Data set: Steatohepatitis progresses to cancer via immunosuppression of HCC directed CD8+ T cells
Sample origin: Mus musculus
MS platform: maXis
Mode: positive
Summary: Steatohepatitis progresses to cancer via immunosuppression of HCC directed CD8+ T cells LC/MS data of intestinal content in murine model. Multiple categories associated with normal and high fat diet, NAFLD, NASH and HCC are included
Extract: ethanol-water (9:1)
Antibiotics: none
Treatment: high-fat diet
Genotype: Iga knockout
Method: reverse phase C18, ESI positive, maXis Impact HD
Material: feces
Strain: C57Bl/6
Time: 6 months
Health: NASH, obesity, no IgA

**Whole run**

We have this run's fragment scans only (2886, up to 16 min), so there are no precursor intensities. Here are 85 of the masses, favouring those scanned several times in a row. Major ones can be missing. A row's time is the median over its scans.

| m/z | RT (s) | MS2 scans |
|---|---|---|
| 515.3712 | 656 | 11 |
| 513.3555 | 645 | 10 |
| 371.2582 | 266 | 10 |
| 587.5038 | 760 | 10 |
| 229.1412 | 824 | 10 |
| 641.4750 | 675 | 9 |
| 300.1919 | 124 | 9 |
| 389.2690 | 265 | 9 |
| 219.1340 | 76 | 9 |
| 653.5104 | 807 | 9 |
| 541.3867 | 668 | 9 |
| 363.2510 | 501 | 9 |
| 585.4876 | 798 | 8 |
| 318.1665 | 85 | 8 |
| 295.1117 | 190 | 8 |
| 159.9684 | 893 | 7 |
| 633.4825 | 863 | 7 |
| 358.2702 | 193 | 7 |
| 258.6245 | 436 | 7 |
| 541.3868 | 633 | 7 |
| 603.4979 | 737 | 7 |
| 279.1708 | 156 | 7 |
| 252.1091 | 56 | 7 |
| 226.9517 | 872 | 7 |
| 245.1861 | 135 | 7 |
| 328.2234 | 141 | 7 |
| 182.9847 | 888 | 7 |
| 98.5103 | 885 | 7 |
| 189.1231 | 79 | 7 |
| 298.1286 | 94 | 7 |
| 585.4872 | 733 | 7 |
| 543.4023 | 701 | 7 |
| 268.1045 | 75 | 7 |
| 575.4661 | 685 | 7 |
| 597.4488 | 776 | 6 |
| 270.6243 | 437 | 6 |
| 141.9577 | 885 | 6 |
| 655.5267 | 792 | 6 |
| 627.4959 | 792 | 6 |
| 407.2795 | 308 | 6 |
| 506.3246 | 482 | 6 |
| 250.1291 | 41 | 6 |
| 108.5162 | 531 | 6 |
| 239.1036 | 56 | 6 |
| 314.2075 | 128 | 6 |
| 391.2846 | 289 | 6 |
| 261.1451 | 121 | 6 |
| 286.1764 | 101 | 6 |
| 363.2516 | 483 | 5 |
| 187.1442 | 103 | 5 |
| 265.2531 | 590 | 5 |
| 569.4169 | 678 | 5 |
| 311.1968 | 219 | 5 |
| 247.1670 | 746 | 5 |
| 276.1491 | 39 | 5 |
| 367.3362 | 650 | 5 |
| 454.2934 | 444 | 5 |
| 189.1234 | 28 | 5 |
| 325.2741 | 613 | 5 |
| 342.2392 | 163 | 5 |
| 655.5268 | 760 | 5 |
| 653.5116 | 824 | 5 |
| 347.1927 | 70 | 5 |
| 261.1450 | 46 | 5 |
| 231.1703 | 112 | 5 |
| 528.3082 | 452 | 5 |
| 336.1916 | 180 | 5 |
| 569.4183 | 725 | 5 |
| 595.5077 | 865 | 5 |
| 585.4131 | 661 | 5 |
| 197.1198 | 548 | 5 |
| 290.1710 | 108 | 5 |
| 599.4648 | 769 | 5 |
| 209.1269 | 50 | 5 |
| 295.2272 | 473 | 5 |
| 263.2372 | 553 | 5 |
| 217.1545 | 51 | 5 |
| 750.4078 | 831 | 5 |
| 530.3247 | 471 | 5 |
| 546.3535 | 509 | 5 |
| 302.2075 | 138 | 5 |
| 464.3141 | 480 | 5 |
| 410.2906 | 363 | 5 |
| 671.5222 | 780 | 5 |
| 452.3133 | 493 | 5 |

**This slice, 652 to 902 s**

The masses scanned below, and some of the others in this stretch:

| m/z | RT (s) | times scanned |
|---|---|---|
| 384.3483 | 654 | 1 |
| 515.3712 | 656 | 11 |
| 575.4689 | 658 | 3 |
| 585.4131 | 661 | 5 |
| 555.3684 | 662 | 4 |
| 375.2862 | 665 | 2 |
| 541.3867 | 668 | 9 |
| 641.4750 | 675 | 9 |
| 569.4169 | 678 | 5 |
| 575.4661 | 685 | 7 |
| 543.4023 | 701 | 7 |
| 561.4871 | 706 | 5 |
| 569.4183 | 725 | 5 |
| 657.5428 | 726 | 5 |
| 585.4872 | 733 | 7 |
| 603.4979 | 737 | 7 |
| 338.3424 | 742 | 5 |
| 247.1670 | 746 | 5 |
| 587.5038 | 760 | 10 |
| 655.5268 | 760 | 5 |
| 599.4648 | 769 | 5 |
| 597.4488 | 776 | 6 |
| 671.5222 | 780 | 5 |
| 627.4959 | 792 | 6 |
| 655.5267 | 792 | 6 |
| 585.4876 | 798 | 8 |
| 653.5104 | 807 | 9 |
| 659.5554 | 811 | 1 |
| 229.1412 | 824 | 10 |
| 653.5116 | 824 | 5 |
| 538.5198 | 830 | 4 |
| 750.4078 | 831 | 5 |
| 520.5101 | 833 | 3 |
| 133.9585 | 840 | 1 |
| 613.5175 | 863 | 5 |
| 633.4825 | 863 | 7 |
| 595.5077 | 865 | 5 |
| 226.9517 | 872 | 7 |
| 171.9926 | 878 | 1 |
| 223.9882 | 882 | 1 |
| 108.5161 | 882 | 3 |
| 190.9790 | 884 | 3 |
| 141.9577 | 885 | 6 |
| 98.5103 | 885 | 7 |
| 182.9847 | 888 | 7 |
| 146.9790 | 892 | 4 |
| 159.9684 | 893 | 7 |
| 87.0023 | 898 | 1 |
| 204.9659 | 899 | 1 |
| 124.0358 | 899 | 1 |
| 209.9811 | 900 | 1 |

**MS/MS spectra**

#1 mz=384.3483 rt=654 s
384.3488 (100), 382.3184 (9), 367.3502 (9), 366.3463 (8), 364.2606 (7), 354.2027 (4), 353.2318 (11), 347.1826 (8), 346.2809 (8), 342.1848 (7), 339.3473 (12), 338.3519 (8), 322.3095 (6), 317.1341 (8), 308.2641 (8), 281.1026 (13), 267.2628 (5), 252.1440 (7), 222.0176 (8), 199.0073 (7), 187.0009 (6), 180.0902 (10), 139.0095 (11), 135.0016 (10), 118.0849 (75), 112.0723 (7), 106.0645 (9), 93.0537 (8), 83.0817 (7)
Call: Low-mass fragments fit 106.0645 C7H8N+, 93.0537 C3H9O3+.

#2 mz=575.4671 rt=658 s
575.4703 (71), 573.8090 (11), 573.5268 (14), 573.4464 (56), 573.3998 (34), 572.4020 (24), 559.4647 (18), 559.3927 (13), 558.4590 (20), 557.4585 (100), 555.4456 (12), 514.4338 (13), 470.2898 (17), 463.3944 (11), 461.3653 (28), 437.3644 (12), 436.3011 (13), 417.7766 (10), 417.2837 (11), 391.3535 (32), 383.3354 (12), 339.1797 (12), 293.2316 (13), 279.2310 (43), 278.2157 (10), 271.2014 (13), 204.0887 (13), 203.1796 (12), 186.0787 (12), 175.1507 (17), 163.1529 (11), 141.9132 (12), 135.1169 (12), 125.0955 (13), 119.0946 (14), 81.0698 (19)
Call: Low-mass fragments fit 125.0955 C8H13O+, 81.0698 C6H9+.

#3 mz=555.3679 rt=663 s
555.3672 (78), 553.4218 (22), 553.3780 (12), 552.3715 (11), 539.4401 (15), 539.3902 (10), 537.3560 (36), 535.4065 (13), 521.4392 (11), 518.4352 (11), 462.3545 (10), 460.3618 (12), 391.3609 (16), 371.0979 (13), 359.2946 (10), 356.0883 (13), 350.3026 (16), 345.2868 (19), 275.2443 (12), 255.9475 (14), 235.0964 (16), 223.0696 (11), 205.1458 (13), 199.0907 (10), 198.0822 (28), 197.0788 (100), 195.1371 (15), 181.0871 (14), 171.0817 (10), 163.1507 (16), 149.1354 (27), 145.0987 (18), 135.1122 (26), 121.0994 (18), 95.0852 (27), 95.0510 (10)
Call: Tentative composition C34H51O6+. Much of the strong signal is not assigned to this ion.

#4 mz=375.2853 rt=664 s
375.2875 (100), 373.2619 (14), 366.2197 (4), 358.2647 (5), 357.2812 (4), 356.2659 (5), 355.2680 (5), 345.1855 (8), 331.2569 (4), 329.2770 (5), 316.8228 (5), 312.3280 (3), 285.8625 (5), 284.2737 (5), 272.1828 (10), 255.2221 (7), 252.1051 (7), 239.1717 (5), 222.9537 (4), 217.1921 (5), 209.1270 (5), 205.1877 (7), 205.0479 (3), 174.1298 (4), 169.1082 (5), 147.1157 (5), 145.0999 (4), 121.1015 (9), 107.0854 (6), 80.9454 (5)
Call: Neutral losses: CH2O2 to 329.2770. Low-mass fragments fit 147.1157 C11H15+, 107.0854 C8H11+.

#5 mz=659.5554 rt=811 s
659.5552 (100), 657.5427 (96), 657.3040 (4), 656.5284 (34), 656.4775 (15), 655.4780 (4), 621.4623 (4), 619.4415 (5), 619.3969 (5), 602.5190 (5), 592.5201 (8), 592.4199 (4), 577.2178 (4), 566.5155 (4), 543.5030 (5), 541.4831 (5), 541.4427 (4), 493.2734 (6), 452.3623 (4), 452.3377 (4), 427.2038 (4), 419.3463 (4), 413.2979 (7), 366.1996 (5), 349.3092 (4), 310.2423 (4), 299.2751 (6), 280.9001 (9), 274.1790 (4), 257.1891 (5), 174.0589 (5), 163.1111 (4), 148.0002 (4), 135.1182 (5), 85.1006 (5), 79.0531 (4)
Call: Reads as inorganic or metal-containing ion. This scan alone may not settle the call.

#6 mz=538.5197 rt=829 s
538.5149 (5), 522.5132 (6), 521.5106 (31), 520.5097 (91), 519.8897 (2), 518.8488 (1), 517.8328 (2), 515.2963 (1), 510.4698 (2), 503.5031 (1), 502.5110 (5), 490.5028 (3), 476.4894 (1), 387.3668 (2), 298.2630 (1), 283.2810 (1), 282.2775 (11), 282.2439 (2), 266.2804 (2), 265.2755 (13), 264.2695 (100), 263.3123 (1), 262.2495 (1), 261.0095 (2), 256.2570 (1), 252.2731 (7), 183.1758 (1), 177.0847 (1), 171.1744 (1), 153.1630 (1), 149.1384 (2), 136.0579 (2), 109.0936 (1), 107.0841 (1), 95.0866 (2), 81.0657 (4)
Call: Composition C34H68NO3+; not identified further. This scan alone may not settle the call.

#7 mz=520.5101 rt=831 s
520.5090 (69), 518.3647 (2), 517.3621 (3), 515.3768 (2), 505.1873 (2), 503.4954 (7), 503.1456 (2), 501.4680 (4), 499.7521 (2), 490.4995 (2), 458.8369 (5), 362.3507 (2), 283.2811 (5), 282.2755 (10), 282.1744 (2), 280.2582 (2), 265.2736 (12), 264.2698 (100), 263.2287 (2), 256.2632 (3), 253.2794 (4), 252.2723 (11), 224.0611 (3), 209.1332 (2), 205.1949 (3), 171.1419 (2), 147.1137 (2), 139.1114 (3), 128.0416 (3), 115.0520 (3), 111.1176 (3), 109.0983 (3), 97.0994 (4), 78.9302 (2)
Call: Composition C34H66NO2+; not identified further. This scan alone may not settle the call.

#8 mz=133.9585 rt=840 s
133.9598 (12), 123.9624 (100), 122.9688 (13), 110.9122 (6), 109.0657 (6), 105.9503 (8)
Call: Reads as inorganic or metal-containing ion.

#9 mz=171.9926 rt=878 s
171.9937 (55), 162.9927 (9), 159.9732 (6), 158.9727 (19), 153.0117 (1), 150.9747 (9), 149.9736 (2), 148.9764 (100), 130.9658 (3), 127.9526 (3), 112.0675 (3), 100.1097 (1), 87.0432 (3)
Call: Reads as inorganic or metal-containing ion.

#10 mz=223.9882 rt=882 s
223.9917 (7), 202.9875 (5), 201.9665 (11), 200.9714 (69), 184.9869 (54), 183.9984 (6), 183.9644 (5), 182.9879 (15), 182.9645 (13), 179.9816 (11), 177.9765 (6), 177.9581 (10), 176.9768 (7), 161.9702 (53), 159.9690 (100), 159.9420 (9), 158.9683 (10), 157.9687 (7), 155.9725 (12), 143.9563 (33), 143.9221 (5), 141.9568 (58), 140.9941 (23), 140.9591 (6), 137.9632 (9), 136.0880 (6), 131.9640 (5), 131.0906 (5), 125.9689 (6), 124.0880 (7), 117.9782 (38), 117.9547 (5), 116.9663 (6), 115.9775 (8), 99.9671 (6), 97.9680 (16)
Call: Reads as inorganic or metal-containing ion.

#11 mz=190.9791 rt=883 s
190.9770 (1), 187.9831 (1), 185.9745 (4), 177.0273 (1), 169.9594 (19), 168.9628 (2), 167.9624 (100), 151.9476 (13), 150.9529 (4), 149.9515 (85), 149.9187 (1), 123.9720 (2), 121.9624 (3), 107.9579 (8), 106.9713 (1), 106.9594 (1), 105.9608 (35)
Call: Reads as inorganic or metal-containing ion.

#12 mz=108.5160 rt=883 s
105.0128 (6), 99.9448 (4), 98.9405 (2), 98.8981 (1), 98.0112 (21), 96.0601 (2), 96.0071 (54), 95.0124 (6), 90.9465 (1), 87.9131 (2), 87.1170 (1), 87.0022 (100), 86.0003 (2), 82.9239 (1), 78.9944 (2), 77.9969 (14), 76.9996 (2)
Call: No confident match or formula.

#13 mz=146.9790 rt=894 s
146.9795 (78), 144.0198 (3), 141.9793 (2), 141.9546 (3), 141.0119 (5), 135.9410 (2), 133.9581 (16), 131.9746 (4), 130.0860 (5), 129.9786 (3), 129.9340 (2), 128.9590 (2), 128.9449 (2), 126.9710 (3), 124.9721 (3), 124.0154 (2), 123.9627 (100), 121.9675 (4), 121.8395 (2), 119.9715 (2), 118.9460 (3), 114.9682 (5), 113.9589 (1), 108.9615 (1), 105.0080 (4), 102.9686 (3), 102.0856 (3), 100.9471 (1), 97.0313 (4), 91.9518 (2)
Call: Reads as inorganic or metal-containing ion. This scan alone may not settle the call.

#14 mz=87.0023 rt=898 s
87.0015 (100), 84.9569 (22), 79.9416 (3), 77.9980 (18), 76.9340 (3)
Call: Reads as inorganic or metal-containing ion.

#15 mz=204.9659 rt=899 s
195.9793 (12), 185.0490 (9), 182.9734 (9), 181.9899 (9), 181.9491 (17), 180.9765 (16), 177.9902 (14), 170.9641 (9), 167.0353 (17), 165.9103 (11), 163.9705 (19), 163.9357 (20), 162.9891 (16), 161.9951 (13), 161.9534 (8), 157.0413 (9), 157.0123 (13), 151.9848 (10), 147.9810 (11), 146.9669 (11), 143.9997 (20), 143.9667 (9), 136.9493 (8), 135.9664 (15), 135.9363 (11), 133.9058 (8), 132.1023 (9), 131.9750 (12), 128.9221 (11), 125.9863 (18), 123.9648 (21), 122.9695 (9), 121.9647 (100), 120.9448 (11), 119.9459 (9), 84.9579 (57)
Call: Reads as inorganic or metal-containing ion.

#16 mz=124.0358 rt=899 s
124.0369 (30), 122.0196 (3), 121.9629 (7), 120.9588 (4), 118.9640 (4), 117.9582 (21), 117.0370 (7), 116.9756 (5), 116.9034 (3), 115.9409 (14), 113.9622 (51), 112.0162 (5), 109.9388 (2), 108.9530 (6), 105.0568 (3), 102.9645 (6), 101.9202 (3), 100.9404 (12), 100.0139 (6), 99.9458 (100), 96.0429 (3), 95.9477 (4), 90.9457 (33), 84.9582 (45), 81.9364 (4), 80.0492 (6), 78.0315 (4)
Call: Reads as inorganic or metal-containing ion.

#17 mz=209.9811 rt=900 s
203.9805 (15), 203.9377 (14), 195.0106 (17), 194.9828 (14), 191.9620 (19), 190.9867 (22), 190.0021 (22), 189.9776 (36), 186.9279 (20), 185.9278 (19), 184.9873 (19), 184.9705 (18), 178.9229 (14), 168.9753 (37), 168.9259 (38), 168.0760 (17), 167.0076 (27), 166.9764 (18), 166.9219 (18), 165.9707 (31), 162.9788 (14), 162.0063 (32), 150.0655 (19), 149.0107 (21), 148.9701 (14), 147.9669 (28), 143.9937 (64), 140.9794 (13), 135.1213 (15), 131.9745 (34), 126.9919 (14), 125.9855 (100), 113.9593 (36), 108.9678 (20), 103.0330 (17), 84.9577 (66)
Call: Reads as inorganic or metal-containing ion.

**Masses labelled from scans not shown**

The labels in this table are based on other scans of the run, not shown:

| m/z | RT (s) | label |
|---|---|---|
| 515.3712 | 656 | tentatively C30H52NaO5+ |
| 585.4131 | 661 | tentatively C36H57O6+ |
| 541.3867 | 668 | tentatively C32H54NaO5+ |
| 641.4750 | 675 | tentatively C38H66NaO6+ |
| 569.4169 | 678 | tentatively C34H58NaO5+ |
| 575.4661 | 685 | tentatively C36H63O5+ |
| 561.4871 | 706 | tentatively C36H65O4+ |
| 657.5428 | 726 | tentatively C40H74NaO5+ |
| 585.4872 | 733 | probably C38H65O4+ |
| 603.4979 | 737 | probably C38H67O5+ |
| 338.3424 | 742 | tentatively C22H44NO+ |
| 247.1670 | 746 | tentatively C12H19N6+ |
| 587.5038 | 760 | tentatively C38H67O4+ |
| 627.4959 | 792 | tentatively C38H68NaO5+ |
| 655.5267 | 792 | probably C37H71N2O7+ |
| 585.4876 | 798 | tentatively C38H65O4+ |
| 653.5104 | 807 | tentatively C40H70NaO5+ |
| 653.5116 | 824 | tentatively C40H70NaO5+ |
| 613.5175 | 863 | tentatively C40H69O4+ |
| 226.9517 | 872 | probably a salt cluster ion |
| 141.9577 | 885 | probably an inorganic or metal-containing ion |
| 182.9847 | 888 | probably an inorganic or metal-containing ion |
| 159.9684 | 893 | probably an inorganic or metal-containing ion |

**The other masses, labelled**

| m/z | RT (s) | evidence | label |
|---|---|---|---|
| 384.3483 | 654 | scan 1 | unknown |
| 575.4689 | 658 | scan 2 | unknown |
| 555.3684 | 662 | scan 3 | tentatively C34H51O6+ (the spectrum may be mixed) |
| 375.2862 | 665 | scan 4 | unknown |
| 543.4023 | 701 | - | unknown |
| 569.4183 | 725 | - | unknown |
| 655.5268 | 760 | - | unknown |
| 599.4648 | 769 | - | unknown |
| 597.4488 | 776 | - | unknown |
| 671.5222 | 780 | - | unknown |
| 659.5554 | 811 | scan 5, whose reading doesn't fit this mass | unknown |
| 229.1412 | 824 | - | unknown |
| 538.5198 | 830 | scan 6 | probably C34H68NO3+ |
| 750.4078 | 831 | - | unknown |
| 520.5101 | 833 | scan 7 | probably C34H66NO2+ |
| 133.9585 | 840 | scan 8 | probably an inorganic or metal-containing ion |
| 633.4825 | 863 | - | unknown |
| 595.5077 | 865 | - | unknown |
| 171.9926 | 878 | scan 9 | probably an inorganic or metal-containing ion |
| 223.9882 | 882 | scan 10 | probably an inorganic or metal-containing ion |
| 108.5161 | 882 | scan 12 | unknown |
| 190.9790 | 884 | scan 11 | probably an inorganic or metal-containing ion |
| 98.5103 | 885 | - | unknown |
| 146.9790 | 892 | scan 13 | probably an inorganic or metal-containing ion |
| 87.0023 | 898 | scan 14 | probably an inorganic or metal-containing ion |
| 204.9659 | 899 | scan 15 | probably an inorganic or metal-containing ion |
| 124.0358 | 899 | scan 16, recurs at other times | probably an inorganic or metal-containing ion (perhaps background, or a peak's tail) |
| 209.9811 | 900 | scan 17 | probably an inorganic or metal-containing ion |